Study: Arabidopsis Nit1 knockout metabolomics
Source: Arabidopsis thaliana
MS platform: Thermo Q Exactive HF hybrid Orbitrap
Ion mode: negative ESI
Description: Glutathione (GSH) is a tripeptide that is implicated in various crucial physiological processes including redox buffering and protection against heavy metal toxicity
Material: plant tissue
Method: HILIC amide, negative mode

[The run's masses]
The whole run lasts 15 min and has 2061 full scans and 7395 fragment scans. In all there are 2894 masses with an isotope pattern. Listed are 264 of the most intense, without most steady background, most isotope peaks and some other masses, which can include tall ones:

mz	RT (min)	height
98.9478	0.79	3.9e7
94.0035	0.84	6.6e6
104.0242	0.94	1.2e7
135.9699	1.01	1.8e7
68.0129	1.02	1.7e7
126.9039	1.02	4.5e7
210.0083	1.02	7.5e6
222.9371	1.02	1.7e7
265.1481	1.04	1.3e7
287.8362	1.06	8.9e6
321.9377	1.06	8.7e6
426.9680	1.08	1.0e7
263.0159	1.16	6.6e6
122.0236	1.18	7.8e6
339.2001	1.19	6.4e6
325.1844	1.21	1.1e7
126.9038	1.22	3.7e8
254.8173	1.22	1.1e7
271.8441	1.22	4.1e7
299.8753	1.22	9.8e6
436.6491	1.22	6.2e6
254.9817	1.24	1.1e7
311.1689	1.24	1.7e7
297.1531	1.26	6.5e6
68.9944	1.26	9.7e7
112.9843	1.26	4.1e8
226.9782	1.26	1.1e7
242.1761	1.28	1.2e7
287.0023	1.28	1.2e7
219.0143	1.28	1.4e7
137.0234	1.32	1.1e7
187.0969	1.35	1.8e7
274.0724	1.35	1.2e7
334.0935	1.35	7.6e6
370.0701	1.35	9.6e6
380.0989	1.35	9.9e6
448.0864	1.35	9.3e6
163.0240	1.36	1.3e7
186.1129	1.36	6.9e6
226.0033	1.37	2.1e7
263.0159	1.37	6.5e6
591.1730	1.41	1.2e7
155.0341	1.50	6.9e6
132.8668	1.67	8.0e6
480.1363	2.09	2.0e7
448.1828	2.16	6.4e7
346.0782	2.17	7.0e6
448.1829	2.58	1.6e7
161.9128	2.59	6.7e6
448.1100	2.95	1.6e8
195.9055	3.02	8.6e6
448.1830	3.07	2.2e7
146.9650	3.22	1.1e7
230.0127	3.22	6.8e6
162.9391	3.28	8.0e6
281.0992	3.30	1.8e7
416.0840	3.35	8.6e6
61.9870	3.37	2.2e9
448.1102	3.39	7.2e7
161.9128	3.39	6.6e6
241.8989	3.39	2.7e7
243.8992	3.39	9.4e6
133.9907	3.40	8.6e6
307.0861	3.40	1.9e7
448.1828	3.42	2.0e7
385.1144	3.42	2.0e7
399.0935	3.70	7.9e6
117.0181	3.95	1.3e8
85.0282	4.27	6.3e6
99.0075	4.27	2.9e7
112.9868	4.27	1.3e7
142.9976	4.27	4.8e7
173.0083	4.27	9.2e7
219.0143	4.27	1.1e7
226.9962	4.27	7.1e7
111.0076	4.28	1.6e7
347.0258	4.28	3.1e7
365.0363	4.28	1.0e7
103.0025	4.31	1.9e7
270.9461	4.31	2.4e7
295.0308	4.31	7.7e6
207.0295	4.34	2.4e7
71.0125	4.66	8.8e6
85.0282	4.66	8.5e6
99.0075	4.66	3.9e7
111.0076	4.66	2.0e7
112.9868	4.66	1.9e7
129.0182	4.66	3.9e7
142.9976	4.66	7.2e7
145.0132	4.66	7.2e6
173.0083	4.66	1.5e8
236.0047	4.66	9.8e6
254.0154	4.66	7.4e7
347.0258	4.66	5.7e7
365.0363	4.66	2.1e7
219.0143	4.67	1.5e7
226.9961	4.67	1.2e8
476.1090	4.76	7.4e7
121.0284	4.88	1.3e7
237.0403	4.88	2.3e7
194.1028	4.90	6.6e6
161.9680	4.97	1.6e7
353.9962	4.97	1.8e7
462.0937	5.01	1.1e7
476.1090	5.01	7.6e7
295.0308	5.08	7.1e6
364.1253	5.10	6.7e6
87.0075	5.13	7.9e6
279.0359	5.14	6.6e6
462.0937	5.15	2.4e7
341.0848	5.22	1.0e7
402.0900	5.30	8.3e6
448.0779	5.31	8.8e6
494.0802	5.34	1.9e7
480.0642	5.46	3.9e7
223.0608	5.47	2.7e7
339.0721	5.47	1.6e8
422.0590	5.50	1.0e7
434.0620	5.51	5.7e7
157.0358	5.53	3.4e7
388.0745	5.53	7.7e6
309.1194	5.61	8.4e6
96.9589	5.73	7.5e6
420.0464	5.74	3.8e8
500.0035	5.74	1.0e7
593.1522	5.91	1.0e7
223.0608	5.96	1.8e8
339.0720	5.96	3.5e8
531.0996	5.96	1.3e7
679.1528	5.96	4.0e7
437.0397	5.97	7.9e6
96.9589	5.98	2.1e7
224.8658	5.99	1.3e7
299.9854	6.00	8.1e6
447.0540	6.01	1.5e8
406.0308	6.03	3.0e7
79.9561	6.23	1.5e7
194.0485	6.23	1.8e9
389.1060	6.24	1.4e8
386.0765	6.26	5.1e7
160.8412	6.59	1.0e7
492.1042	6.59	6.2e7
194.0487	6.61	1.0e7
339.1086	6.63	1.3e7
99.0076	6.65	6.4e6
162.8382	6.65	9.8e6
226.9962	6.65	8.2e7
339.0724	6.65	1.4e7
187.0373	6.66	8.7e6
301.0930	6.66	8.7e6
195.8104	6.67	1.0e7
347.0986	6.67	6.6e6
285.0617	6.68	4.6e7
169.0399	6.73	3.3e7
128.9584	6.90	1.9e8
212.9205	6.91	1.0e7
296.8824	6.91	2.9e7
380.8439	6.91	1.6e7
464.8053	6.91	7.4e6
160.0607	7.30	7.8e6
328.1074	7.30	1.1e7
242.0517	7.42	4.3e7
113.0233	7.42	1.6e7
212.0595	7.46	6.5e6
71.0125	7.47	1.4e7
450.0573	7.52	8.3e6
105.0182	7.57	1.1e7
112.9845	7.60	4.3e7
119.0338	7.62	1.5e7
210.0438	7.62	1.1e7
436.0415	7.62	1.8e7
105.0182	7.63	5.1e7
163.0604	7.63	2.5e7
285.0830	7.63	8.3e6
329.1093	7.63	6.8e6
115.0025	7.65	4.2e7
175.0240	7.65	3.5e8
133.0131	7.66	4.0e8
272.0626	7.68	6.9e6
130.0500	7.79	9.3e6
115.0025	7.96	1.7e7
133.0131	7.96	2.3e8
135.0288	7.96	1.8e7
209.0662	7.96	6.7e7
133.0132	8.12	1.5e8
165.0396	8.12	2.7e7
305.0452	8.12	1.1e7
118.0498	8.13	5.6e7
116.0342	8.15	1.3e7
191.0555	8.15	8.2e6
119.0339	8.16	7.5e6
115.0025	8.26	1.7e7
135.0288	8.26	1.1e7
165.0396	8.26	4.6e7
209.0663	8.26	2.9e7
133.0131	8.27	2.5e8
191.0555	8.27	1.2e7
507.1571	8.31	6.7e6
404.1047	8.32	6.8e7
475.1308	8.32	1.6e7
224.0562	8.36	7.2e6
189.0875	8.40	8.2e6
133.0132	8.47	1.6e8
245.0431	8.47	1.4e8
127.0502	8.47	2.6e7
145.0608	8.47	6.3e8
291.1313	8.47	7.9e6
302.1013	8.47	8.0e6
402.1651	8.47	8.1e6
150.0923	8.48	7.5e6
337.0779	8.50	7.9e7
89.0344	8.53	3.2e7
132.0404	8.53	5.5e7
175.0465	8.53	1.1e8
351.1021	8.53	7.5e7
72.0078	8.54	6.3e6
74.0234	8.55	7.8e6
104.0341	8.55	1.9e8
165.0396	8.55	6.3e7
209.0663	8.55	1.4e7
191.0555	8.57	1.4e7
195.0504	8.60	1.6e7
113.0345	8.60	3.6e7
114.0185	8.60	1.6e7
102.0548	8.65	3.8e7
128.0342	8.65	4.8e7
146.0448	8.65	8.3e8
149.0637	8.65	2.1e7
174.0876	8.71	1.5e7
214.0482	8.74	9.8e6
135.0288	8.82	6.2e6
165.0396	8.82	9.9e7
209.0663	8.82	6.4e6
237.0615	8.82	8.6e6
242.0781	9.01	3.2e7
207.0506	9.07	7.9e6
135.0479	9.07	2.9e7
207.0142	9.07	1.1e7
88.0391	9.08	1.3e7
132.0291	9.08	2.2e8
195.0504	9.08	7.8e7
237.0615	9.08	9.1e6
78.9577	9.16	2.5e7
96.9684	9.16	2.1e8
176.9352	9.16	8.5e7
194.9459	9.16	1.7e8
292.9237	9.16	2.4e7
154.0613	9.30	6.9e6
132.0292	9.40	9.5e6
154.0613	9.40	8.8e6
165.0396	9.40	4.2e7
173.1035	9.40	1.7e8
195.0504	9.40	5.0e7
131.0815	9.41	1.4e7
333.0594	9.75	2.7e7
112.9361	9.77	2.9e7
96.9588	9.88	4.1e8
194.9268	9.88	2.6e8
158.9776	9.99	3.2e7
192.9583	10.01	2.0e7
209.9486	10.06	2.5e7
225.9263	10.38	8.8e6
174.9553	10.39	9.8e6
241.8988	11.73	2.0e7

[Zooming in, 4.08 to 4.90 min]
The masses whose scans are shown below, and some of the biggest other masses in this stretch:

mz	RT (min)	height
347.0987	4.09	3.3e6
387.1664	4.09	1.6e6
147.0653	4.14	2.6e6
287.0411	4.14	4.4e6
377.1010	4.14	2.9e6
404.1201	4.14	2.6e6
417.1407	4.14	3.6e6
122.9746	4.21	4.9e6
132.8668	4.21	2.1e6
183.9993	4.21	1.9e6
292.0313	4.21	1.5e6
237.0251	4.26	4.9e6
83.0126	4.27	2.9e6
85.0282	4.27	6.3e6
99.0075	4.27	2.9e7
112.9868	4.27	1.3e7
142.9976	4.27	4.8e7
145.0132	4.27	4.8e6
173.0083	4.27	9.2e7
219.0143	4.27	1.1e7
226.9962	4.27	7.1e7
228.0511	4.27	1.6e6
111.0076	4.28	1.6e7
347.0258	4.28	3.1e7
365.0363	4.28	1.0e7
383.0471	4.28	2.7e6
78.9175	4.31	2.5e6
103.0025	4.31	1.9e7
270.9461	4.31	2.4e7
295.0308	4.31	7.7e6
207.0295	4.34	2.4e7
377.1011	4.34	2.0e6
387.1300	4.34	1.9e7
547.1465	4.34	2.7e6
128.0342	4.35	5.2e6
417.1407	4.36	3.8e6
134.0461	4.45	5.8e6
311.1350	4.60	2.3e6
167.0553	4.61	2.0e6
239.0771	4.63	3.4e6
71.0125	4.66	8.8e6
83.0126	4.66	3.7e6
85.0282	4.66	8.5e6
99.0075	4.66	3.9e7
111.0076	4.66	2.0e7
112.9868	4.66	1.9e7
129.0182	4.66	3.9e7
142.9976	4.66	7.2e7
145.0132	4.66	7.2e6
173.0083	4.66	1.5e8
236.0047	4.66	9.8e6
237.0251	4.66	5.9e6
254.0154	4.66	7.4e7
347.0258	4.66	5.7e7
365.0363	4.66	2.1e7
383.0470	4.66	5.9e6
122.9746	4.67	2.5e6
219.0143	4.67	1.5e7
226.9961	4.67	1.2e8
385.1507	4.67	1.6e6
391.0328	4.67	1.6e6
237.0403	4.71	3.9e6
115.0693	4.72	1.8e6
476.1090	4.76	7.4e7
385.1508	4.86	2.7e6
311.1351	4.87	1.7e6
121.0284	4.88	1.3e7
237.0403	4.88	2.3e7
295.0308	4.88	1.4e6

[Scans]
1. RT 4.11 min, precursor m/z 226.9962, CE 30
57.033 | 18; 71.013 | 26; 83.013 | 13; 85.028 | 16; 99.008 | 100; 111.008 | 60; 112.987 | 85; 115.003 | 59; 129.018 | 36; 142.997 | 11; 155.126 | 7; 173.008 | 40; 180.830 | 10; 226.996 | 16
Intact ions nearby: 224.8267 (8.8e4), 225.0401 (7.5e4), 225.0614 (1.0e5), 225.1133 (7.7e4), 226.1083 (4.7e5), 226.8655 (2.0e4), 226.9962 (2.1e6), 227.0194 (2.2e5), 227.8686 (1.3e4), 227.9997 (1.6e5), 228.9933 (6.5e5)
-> C6H8ClO7-; most likely C6H9ClO7 as [M-H]-. No structure assigned. Estimated probability 0.79.
Peak formulas, by exact mass: 57.033: C3H5O- (loss of C3H3ClO6); 71.013: C3H3O2- (loss of C3H5ClO5); 83.013: C4H3O2- (loss of C2H5ClO5); 85.028: C4H5O2- (loss of C2H3ClO5); 99.008: C4H3O3- (loss of C2H5ClO4); 111.008: C5H3O3-; 112.987: C4HO4-; 115.003: C4H3O4- (loss of C2H5ClO3); 129.018: C5H5O4- (loss of CH3ClO3); 142.997: C5H3O5-; 173.008: C6H5O6-; 226.996: C6H8ClO7- (precursor)
Ranked candidates: O=C1OC(C(O)CO)C2(O)OC12O as [M+Cl]- 0.08; 5-[(1S)-1,2-dihydroxyethyl]-4-hydroperoxyoxolane-2,3-dione, O=C1OC(C(O)CO)C(OO)C1=O as [M+Cl]- 0.07; 5-[(1S)-1,2-dihydroxyethyl]-3,3-dihydroxyoxolane-2,4-dione, O=C1OC(C(O)CO)C(=O)C1(O)O as [M+Cl]- 0.06; O=C(O)C(O)C(O)C(Cl)C(O)C(=O)O as [M-H]- (in silico) 0.04; something else 0.75

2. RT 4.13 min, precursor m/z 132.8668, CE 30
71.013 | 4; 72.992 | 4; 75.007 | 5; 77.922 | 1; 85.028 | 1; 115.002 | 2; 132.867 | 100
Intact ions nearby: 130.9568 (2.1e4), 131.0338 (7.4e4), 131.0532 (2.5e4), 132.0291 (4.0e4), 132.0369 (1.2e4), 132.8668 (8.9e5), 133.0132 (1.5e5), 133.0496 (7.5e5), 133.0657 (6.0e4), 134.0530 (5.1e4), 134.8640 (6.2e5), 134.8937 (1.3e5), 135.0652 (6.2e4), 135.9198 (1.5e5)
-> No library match. No confident formula. The spectrum may be mixed.

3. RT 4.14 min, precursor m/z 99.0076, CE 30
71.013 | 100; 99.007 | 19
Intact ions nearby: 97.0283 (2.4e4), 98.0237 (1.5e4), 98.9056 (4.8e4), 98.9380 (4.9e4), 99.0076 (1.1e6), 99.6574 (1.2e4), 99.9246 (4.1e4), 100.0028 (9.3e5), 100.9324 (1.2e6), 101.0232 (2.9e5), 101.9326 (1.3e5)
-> Elutes with scan 1, which has this ion among its fragments, so it may be a piece broken off in the ion source. Going by this scan only: The ion is C4H3O3-. A better scan would help confirm this. Estimated probability 0.98.
Peak formulas, by exact mass: 71.013: C3H3O2- (loss of CO); 99.007: C4H3O3- (precursor)

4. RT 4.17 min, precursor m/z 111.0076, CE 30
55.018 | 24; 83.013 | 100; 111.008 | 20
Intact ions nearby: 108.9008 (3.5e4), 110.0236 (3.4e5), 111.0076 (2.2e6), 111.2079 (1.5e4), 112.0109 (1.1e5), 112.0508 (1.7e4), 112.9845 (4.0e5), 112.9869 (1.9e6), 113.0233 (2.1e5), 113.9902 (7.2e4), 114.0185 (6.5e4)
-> Appears at about the same time as scan 1, which has this ion among its fragments, so it may be a piece formed before the scan. Without that clue: C5H3O3-; most likely C5H4O3 as [M-H]-. No structure assigned. A better scan would help confirm this. Estimated probability 0.81.
Peak formulas, by exact mass: 55.018: C3H3O- (loss of C2O2); 83.013: C4H3O2- (loss of CO); 111.008: C5H3O3- (precursor)
Ranked candidates for C5H4O3 [M-H]-: 3-hydroxy-2H-pyran-2-one, O=c1occcc1O 0.19; 3-Hydroxy-4H-pyran-4-one, O=c1ccocc1O 0.06; 4-hydroxyfuran-3-carbaldehyde, O=Cc1cocc1O 0.05; 5-hydroxyfuran-2-carbaldehyde, O=Cc1ccc(O)o1 0.04; something else 0.66

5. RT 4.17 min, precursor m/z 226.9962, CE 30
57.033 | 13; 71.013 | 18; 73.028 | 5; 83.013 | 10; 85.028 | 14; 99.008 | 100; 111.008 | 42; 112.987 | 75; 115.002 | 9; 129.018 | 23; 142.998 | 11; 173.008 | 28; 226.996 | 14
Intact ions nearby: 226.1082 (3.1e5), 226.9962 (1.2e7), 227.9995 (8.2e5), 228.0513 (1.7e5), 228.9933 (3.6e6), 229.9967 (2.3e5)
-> C6H8ClO7-; most likely C6H9ClO7 as [M-H]-. No structure assigned. Estimated probability 0.81.
Peak formulas, by exact mass: 57.033: C3H5O- (loss of C3H3ClO6); 71.013: C3H3O2- (loss of C3H5ClO5); 73.028: C3H5O2- (loss of C3H3ClO5); 83.013: C4H3O2- (loss of C2H5ClO5); 85.028: C4H5O2- (loss of C2H3ClO5); 99.008: C4H3O3- (loss of C2H5ClO4); 111.008: C5H3O3-; 112.987: C4HO4-; 115.002: C4H3O4- (loss of C2H5ClO3); 129.018: C5H5O4- (loss of CH3ClO3); 142.998: C5H3O5-; 173.008: C6H5O6-; 226.996: C6H8ClO7- (precursor)
Ranked candidates: O=C1OC(C(O)CO)C2(O)OC12O as [M+Cl]- 0.08; 5-[(1S)-1,2-dihydroxyethyl]-4-hydroperoxyoxolane-2,3-dione, O=C1OC(C(O)CO)C(OO)C1=O as [M+Cl]- 0.07; 5-[(1S)-1,2-dihydroxyethyl]-3,3-dihydroxyoxolane-2,4-dione, O=C1OC(C(O)CO)C(=O)C1(O)O as [M+Cl]- 0.06; O=C(O)C(O)C(O)C(Cl)C(O)C(=O)O as [M-H]- (in silico) 0.04; something else 0.75

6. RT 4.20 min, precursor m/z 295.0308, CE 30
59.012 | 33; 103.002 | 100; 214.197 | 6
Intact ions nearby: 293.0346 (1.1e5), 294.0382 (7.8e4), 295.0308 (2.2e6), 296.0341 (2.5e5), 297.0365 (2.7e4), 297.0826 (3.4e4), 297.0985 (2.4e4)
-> Best ion formula, uncertain: C9H11O11-. A better scan would help confirm this. Estimated probability 0.86.
Peak formulas, by exact mass: 59.012: C2H3O2-; 103.002: C3H3O4- (loss of C6H8O7)
Ranked candidates for C9H12O11 [M-H]-: O=C1OC(O)(CO)C(=O)OC(O)(CO)C(=O)OC1CO 0.19; O=COC1OC(OC(C(=O)O)C(=O)O)C(O)C(O)C1O 0.06; something else 0.75

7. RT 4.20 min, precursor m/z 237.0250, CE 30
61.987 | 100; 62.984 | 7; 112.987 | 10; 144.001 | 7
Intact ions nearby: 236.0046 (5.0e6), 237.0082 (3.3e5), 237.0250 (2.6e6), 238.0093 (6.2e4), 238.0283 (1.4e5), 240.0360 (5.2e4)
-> Reads as inorganic or metal-containing ion. Estimated probability 0.80.

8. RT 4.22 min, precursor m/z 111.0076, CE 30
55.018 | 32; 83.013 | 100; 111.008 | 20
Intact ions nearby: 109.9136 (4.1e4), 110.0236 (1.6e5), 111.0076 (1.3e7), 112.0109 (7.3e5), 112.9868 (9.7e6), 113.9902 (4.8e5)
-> Elutes with scan 1, which has this ion among its fragments, so it may be a piece broken off in the ion source. Without that clue: Best ion formula, uncertain: C5H3O3-. Estimated probability 0.52.
Peak formulas, by exact mass: 55.018: C3H3O- (loss of C2O2); 83.013: C4H3O2- (loss of CO); 111.008: C5H3O3- (precursor)
Ranked candidates for C5H4O3 [M-H]-: 3-hydroxy-2H-pyran-2-one, O=c1occcc1O 0.17; something else 0.83

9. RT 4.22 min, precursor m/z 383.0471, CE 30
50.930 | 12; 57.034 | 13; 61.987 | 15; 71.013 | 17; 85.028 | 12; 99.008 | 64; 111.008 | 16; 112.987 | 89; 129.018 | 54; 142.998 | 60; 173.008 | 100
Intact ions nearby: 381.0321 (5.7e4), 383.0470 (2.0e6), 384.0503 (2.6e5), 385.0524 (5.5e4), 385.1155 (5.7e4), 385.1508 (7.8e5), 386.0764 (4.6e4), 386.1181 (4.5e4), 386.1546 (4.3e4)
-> Best ion formula, uncertain: C12H15O14-. Estimated probability 0.82.
Peak formulas, by exact mass: 57.034: C3H5O-; 71.013: C3H3O2-; 85.028: C4H5O2-; 99.008: C4H3O3-; 111.008: C5H3O3-; 112.987: C4HO4-; 129.018: C5H5O4-; 142.998: C5H3O5-; 173.008: C6H5O6-

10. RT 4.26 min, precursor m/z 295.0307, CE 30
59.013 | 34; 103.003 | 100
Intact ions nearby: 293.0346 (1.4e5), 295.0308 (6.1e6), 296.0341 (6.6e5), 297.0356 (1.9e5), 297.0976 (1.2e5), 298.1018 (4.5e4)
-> Best ion formula, uncertain: C9H11O11-. A better scan would help confirm this. Estimated probability 0.86.
Peak formulas, by exact mass: 59.013: C2H3O2-; 103.003: C3H3O4- (loss of C6H8O7)
Ranked candidates for C9H12O11 [M-H]-: O=C1OC(O)(CO)C(=O)OC(O)(CO)C(=O)OC1CO 0.19; O=COC1OC(OC(C(=O)O)C(=O)O)C(O)C(O)C1O 0.06; something else 0.75

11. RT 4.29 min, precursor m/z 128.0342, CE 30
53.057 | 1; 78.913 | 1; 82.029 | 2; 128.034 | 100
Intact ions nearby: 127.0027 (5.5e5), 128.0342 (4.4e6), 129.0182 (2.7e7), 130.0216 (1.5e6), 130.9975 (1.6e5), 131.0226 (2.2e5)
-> Best ion formula, uncertain: C5H6NO3-. Estimated probability 0.64.
Peak formulas, by exact mass: 82.029: C4H4NO- (loss of CH2O2); 128.034: C5H6NO3- (precursor)

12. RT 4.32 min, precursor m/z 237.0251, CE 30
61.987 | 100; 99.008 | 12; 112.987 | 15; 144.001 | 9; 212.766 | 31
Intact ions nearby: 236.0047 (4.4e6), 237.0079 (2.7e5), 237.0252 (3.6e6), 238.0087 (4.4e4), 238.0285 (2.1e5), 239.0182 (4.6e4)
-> Reads as inorganic or metal-containing ion. Estimated probability 0.80.

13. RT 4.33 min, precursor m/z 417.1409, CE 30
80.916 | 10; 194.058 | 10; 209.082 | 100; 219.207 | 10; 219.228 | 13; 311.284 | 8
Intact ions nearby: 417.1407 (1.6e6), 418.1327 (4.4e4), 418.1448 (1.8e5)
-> [M+HCOO]- of C17H24O9; a weak lead is Syringin, COc1cc(C=CCO)cc(OC)c1OC1OC(CO)C(O)C(O)C1O or something close to it. Estimated probability 0.50.
Peak formulas, by exact mass: 209.082: C11H13O4-

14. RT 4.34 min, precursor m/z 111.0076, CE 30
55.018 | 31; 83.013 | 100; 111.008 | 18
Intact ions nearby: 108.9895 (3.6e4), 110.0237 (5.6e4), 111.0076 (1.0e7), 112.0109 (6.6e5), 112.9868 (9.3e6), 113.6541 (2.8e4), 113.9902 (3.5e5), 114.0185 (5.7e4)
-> This mass peaks at the same time as that of scan 1, which has this ion among its fragments, so it may be a piece broken off in the ion source. From this scan alone: C5H3O3-; most likely C5H4O3 as [M-H]-. No structure assigned. A better scan would help confirm this. Estimated probability 0.82.
Peak formulas, by exact mass: 55.018: C3H3O- (loss of C2O2); 83.013: C4H3O2- (loss of CO); 111.008: C5H3O3- (precursor)

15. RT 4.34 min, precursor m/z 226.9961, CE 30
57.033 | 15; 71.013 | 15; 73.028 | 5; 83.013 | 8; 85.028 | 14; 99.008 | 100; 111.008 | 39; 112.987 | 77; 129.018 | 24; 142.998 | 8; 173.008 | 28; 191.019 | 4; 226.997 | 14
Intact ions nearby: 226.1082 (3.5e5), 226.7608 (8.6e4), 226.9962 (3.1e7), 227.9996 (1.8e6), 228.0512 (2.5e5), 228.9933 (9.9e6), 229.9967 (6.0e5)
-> C6H8ClO7-; most likely C6H9ClO7 as [M-H]-. No structure assigned. Estimated probability 0.81.
Peak formulas, by exact mass: 57.033: C3H5O- (loss of C3H3ClO6); 71.013: C3H3O2- (loss of C3H5ClO5); 73.028: C3H5O2- (loss of C3H3ClO5); 83.013: C4H3O2- (loss of C2H5ClO5); 85.028: C4H5O2- (loss of C2H3ClO5); 99.008: C4H3O3- (loss of C2H5ClO4); 111.008: C5H3O3-; 112.987: C4HO4-; 129.018: C5H5O4- (loss of CH3ClO3); 142.998: C5H3O5-; 173.008: C6H5O6-; 191.019: C6H7O7- (loss of HCl); 226.997: C6H8ClO7- (precursor)
Ranked candidates: O=C1OC(C(O)CO)C2(O)OC12O as [M+Cl]- 0.08; 5-[(1S)-1,2-dihydroxyethyl]-4-hydroperoxyoxolane-2,3-dione, O=C1OC(C(O)CO)C(OO)C1=O as [M+Cl]- 0.07; 5-[(1S)-1,2-dihydroxyethyl]-3,3-dihydroxyoxolane-2,4-dione, O=C1OC(C(O)CO)C(=O)C1(O)O as [M+Cl]- 0.06; O=C(O)C(O)C(O)C(Cl)C(O)C(=O)O as [M-H]- (in silico) 0.04; something else 0.75

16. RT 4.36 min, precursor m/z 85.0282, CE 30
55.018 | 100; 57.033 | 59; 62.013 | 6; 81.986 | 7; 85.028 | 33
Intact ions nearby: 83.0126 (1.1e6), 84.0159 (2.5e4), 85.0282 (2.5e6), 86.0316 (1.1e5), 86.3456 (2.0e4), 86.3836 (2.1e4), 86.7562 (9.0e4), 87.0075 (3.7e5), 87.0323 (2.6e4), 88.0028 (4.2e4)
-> This mass peaks at the same time as that of scan 1, which has this ion among its fragments, so it may be a piece formed before the scan. From this scan alone: Best ion formula, uncertain: C4H5O2-. Estimated probability 0.59.
Peak formulas, by exact mass: 55.018: C3H3O- (loss of CH2O); 57.033: C3H5O- (loss of CO); 85.028: C4H5O2- (precursor)
Ranked candidates for C4H6O2 [M-H]-: Methacrylic acid, C=C(C)C(=O)O 0.10; something else 0.90

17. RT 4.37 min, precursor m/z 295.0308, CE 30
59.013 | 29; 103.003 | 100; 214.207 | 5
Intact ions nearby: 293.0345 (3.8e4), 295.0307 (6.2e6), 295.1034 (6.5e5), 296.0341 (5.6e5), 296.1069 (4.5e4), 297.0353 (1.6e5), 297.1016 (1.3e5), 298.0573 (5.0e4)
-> Best ion formula, uncertain: C9H11O11-. Estimated probability 0.77.
Peak formulas, by exact mass: 59.013: C2H3O2-; 103.003: C3H3O4- (loss of C6H8O7)
Ranked candidates for C9H12O11 [M-H]-: O=COC1OC(OC(C(=O)O)C(=O)O)C(O)C(O)C1O 0.07; O=C1OC(O)(CO)C(=O)OC(O)(CO)C(=O)OC1CO 0.07; something else 0.86

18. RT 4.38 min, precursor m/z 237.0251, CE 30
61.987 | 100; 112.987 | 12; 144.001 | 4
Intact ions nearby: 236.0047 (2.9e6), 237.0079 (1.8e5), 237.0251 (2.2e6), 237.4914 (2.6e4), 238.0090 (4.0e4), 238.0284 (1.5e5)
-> Reads as inorganic or metal-containing ion. Estimated probability 0.80.

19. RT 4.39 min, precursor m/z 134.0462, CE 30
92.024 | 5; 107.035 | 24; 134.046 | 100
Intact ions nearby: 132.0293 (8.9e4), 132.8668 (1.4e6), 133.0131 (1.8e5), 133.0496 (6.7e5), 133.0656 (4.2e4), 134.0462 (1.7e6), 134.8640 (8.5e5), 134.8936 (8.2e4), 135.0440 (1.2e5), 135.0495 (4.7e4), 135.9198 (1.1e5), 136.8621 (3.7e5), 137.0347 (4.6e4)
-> C5H4N5-; most likely C5H5N5 as [M-H]-. No structure assigned. A better scan would help confirm this. Estimated probability 0.92.
Peak formulas, by exact mass: 92.024: C4H2N3- (loss of CH2N2); 107.035: C4H3N4- (loss of HCN); 134.046: C5H4N5- (precursor)
Ranked candidates for C5H5N5 [M-H]-: Adenine, Nc1nc[nH]c2ncnc1-2 0.26; 1H-Pyrazolo[3,4-d]pyrimidin-4-amine, Nc1ncnc2[nH]ncc12 0.06; something else 0.68

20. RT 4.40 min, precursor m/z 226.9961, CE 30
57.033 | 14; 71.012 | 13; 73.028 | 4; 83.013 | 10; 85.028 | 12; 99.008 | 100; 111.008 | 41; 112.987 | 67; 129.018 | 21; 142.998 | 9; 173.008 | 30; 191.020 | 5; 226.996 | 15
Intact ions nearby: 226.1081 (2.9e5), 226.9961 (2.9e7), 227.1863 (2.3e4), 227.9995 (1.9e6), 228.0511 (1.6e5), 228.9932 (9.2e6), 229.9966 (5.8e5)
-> C6H8ClO7-; most likely C6H9ClO7 as [M-H]-. No structure assigned. Estimated probability 0.81.
Peak formulas, by exact mass: 57.033: C3H5O- (loss of C3H3ClO6); 71.012: C3H3O2- (loss of C3H5ClO5); 73.028: C3H5O2- (loss of C3H3ClO5); 83.013: C4H3O2- (loss of C2H5ClO5); 85.028: C4H5O2- (loss of C2H3ClO5); 99.008: C4H3O3- (loss of C2H5ClO4); 111.008: C5H3O3-; 112.987: C4HO4-; 129.018: C5H5O4- (loss of CH3ClO3); 142.998: C5H3O5-; 173.008: C6H5O6-; 191.020: C6H7O7- (loss of HCl); 226.996: C6H8ClO7- (precursor)
Ranked candidates: O=C1OC(C(O)CO)C2(O)OC12O as [M+Cl]- 0.08; 5-[(1S)-1,2-dihydroxyethyl]-4-hydroperoxyoxolane-2,3-dione, O=C1OC(C(O)CO)C(OO)C1=O as [M+Cl]- 0.07; 5-[(1S)-1,2-dihydroxyethyl]-3,3-dihydroxyoxolane-2,4-dione, O=C1OC(C(O)CO)C(=O)C1(O)O as [M+Cl]- 0.06; O=C(O)C(O)C(O)C(Cl)C(O)C(=O)O as [M-H]- (in silico) 0.04; something else 0.75

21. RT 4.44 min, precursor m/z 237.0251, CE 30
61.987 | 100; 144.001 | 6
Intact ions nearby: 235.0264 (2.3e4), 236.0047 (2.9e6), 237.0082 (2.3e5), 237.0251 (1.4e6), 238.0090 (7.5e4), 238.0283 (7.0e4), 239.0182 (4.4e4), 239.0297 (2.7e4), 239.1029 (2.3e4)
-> Reads as inorganic or metal-containing ion. Estimated probability 0.80.

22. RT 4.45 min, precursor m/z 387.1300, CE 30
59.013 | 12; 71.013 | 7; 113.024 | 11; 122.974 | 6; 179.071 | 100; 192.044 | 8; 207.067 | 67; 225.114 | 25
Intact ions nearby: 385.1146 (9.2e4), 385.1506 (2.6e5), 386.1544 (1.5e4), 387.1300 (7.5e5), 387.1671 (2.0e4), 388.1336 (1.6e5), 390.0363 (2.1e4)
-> C17H23O10-; most likely C17H24O10 as [M-H]-. No structure assigned. Estimated probability 0.86.
Peak formulas, by exact mass: 59.013: C2H3O2-; 71.013: C3H3O2-; 113.024: C5H5O3-; 179.071: C10H11O3-

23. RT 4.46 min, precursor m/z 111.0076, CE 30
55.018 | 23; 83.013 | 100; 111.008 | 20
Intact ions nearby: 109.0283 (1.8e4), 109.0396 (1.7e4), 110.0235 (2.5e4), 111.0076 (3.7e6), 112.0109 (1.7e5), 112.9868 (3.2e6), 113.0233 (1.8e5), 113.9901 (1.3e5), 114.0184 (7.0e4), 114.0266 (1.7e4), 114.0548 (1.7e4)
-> This mass peaks at the same time as that of scan 1, whose fragments include this mass, so it may be a piece broken off in the ion source. From this scan alone: C5H3O3-; most likely C5H4O3 as [M-H]-. No structure assigned. A better scan would help confirm this. Estimated probability 0.82.
Peak formulas, by exact mass: 55.018: C3H3O- (loss of C2O2); 83.013: C4H3O2- (loss of CO); 111.008: C5H3O3- (precursor)

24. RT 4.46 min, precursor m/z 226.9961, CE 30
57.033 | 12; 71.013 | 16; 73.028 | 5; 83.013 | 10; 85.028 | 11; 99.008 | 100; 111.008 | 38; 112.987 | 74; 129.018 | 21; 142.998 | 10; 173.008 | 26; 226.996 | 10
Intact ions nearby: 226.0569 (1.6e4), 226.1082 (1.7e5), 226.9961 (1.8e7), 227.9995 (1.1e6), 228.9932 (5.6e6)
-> C6H8ClO7-; most likely C6H9ClO7 as [M-H]-. No structure assigned. Estimated probability 0.81.
Peak formulas, by exact mass: 57.033: C3H5O- (loss of C3H3ClO6); 71.013: C3H3O2- (loss of C3H5ClO5); 73.028: C3H5O2- (loss of C3H3ClO5); 83.013: C4H3O2- (loss of C2H5ClO5); 85.028: C4H5O2- (loss of C2H3ClO5); 99.008: C4H3O3- (loss of C2H5ClO4); 111.008: C5H3O3-; 112.987: C4HO4-; 129.018: C5H5O4- (loss of CH3ClO3); 142.998: C5H3O5-; 173.008: C6H5O6-; 226.996: C6H8ClO7- (precursor)
Ranked candidates: O=C1OC(C(O)CO)C2(O)OC12O as [M+Cl]- 0.08; 5-[(1S)-1,2-dihydroxyethyl]-4-hydroperoxyoxolane-2,3-dione, O=C1OC(C(O)CO)C(OO)C1=O as [M+Cl]- 0.07; 5-[(1S)-1,2-dihydroxyethyl]-3,3-dihydroxyoxolane-2,4-dione, O=C1OC(C(O)CO)C(=O)C1(O)O as [M+Cl]- 0.06; O=C(O)C(O)C(O)C(Cl)C(O)C(=O)O as [M-H]- (in silico) 0.04; something else 0.75

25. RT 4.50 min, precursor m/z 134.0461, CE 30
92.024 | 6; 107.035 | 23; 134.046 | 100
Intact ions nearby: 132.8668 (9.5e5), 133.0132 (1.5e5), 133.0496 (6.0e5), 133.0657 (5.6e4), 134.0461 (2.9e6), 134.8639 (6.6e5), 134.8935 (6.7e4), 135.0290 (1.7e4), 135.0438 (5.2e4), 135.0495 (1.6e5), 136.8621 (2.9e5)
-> C5H4N5-; most likely C5H5N5 as [M-H]-. No structure assigned. A better scan would help confirm this. Estimated probability 0.91.
Peak formulas, by exact mass: 92.024: C4H2N3- (loss of CH2N2); 107.035: C4H3N4- (loss of HCN); 134.046: C5H4N5- (precursor)
Ranked candidates for C5H5N5 [M-H]-: Adenine, Nc1nc[nH]c2ncnc1-2 0.29; 1H-Pyrazolo[3,4-d]pyrimidin-4-amine, Nc1ncnc2[nH]ncc12 0.06; something else 0.65

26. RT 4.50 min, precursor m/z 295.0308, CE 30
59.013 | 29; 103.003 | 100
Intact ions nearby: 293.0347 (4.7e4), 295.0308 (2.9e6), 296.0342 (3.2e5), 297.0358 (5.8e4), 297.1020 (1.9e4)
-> Best ion formula, uncertain: C9H11O11-. A better scan would help confirm this. Estimated probability 0.88.
Peak formulas, by exact mass: 59.013: C2H3O2-; 103.003: C3H3O4- (loss of C6H8O7)
Ranked candidates for C9H12O11 [M-H]-: O=C1OC(O)(CO)C(=O)OC(O)(CO)C(=O)OC1CO 0.10; O=COC1OC(OC(C(=O)O)C(=O)O)C(O)C(O)C1O 0.05; something else 0.85

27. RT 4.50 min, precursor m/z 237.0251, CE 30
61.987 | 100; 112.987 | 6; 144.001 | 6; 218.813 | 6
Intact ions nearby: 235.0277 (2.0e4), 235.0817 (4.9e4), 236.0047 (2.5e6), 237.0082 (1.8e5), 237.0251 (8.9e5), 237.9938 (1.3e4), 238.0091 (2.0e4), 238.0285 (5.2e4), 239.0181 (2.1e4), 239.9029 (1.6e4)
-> Reads as inorganic or metal-containing ion. Estimated probability 0.80.

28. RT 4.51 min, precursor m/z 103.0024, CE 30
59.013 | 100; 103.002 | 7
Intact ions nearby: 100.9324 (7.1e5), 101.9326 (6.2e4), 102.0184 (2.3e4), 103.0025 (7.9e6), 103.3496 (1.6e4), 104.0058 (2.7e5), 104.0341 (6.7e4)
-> Best ion formula, uncertain: C3H3O4-. Possibly formed in the source. Estimated probability 0.77.
Peak formulas, by exact mass: 59.013: C2H3O2- (loss of CO2); 103.002: C3H3O4- (precursor)

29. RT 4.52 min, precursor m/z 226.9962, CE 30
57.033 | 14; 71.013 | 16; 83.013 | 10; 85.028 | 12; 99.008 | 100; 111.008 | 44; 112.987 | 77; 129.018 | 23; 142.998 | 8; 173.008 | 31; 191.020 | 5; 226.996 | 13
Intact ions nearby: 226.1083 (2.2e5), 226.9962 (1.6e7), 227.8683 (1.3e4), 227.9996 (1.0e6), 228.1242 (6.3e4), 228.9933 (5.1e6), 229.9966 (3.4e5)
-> C6H8ClO7-; most likely C6H9ClO7 as [M-H]-. No structure assigned. Estimated probability 0.81.
Peak formulas, by exact mass: 57.033: C3H5O- (loss of C3H3ClO6); 71.013: C3H3O2- (loss of C3H5ClO5); 83.013: C4H3O2- (loss of C2H5ClO5); 85.028: C4H5O2- (loss of C2H3ClO5); 99.008: C4H3O3- (loss of C2H5ClO4); 111.008: C5H3O3-; 112.987: C4HO4-; 129.018: C5H5O4- (loss of CH3ClO3); 142.998: C5H3O5-; 173.008: C6H5O6-; 191.020: C6H7O7- (loss of HCl); 226.996: C6H8ClO7- (precursor)
Ranked candidates: O=C1OC(C(O)CO)C2(O)OC12O as [M+Cl]- 0.08; 5-[(1S)-1,2-dihydroxyethyl]-4-hydroperoxyoxolane-2,3-dione, O=C1OC(C(O)CO)C(OO)C1=O as [M+Cl]- 0.07; 5-[(1S)-1,2-dihydroxyethyl]-3,3-dihydroxyoxolane-2,4-dione, O=C1OC(C(O)CO)C(=O)C1(O)O as [M+Cl]- 0.06; O=C(O)C(O)C(O)C(Cl)C(O)C(=O)O as [M-H]- (in silico) 0.04; something else 0.75

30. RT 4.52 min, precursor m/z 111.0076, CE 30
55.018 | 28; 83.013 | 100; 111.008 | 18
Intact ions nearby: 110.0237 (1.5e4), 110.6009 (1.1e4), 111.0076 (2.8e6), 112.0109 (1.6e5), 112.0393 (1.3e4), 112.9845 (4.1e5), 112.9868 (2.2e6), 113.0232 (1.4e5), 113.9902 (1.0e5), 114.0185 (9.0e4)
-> This mass peaks at the same time as that of scan 1, whose fragments include this mass, so it may be a piece broken off in the ion source. Without that clue: C5H3O3-; most likely C5H4O3 as [M-H]-. No structure assigned. A better scan would help confirm this. Estimated probability 0.82.
Peak formulas, by exact mass: 55.018: C3H3O- (loss of C2O2); 83.013: C4H3O2- (loss of CO); 111.008: C5H3O3- (precursor)

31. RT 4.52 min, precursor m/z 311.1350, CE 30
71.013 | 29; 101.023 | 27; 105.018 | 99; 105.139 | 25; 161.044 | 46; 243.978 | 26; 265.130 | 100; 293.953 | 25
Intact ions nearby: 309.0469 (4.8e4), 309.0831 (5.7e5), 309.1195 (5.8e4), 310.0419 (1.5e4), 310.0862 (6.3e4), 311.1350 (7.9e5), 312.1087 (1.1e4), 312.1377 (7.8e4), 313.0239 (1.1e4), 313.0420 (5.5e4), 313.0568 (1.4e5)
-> The ion is C12H23O9-. Estimated probability 0.97.
Peak formulas, by exact mass: 71.013: C3H3O2-; 101.023: C4H5O3-; 105.018: C3H5O4-; 161.044: C6H9O5- (loss of C6H14O4)

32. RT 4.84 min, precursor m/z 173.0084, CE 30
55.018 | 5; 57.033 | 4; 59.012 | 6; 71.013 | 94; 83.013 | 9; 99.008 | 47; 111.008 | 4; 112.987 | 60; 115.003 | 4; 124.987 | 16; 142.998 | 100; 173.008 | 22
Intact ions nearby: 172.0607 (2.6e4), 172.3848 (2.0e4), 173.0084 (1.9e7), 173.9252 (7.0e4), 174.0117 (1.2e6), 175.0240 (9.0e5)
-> Neutral formula C6H6O6 ([M-H]-); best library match Dehydroascorbic acid, SMILES O=C1OC(C(O)CO)C(=O)C1=O.
Peak formulas, by exact mass: 55.018: C3H3O- (loss of C3H2O5); 57.033: C3H5O- (loss of C3O5); 59.012: C2H3O2- acetate or sugar cross-ring ion; 71.013: C3H3O2- (loss of C3H2O4); 83.013: C4H3O2- (loss of C2H2O4); 99.008: C4H3O3- (loss of C2H2O3); 111.008: C5H3O3- (loss of CH2O3); 112.987: C4HO4- (loss of C2H4O2); 115.003: C4H3O4- (loss of C2H2O2); 142.998: C5H3O5- (loss of CH2O); 173.008: C6H5O6- (precursor)

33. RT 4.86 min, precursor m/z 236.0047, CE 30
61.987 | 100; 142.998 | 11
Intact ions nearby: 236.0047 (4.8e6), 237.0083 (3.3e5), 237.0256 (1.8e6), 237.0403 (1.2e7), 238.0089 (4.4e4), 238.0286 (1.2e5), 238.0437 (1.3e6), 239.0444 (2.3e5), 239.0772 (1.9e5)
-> Comes out with scan 32, and together they fit one molecule, C6H6O6, as [M-H]- there and [M+NO3]- here. From this scan alone: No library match. Candidate ion formulas, none certain: C6H6NO9-, score 0.60; C7H10NO4S2-, score 0.40. Low-mass fragments fit 142.998 C5H3O5-.

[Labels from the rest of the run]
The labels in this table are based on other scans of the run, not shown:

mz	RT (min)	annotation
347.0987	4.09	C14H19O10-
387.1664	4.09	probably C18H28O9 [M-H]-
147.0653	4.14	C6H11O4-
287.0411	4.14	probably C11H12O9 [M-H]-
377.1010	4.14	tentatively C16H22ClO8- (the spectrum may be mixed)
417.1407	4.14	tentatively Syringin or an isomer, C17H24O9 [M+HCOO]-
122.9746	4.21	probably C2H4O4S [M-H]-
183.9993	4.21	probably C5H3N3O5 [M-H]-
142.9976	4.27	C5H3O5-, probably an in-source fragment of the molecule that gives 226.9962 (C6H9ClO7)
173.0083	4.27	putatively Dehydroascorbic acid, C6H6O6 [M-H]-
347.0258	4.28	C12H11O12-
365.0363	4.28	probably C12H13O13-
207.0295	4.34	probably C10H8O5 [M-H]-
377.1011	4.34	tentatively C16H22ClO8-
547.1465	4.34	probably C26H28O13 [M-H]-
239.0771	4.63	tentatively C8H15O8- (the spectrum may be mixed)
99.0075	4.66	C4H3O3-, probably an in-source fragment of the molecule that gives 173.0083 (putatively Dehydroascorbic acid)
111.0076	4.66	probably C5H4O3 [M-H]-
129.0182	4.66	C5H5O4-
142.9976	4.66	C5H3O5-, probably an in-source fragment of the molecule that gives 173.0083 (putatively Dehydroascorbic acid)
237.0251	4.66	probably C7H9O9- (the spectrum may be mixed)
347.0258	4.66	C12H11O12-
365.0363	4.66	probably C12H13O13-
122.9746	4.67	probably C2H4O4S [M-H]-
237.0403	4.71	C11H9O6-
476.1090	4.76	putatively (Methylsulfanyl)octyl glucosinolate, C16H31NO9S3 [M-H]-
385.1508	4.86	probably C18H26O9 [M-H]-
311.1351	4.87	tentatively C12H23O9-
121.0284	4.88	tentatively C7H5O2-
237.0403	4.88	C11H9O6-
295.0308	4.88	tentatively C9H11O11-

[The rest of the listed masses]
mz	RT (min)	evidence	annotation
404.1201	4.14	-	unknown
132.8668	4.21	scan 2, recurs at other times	unknown (perhaps background, or a peak's tail)
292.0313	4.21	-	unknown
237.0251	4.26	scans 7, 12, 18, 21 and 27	probably an inorganic or metal-containing ion
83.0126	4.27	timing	probably an in-source fragment of the molecule that gives 226.9962 (C6H9ClO7)
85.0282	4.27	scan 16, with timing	C4H5O2-, probably an in-source fragment of the molecule that gives 226.9962 (C6H9ClO7)
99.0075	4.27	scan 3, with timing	C4H3O3-, probably an in-source fragment of the molecule that gives 226.9962 (C6H9ClO7)
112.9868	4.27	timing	probably an in-source fragment of the molecule that gives 226.9962 (C6H9ClO7)
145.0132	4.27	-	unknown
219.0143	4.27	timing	probably [M+HCOO]- of the molecule that gives 173.0083 (putatively Dehydroascorbic acid)
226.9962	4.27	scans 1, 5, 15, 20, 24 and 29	probably C6H9ClO7 [M-H]-
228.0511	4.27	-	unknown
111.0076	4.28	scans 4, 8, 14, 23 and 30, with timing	C5H3O3-, probably an in-source fragment of the molecule that gives 226.9962 (C6H9ClO7)
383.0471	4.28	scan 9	tentatively C12H15O14-
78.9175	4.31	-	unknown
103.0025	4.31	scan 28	tentatively C3H3O4-
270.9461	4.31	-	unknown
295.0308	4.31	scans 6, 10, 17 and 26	tentatively C9H11O11-
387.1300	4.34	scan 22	probably C17H24O10 [M-H]-
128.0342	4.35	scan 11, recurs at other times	tentatively C5H6NO3- (perhaps background, or a peak's tail)
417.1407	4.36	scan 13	tentatively Syringin or an isomer, C17H24O9 [M+HCOO]-
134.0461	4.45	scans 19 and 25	probably C5H5N5 [M-H]-
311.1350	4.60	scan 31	C12H23O9-
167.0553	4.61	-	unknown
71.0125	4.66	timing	probably an in-source fragment of the molecule that gives 173.0083 (putatively Dehydroascorbic acid)
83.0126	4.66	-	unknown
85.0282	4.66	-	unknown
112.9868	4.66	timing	probably an in-source fragment of the molecule that gives 173.0083 (putatively Dehydroascorbic acid)
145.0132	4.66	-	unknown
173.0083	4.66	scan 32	putatively Dehydroascorbic acid, C6H6O6 [M-H]-
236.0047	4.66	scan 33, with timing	probably [M+NO3]- of the molecule that gives 173.0083 (putatively Dehydroascorbic acid)
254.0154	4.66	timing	probably [M+NO3]- of the molecule that gives 237.0251 (C6H8O7)
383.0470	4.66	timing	probably [2M-H]- of the molecule that gives 237.0251 (C6H8O7)
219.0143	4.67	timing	probably [M+HCOO]- of the molecule that gives 173.0083 (putatively Dehydroascorbic acid)
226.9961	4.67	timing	probably [M+Cl]- of the molecule that gives 237.0251 (C6H8O7)
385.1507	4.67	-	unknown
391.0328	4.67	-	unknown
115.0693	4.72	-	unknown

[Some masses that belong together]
- At 4.27 min, 2 masses probably come from one molecule, putatively Dehydroascorbic acid (C6H6O6): 173.0083 [M-H]- and 219.0143 [M+HCOO]-.
- At 4.27 min, 7 masses probably come from one molecule, C6H9ClO7: 226.9962 [M-H]-, 83.0126 fragment, 85.0282 fragment, 99.0075 fragment, 111.0076 fragment, 112.9868 fragment and 142.9976 fragment.
- At 4.66 min, 7 masses probably come from one molecule, putatively Dehydroascorbic acid (C6H6O6): 173.0083 [M-H]-, 219.0143 [M+HCOO]-, 236.0047 [M+NO3]-, 71.0125 fragment, 99.0075 fragment, 112.9868 fragment and 142.9976 fragment.
- At 4.66 min, 4 masses probably come from one molecule, C6H8O7: 237.0251 [M+HCOO]-, 226.9961 [M+Cl]-, 254.0154 [M+NO3]- and 383.0470 [2M-H]-.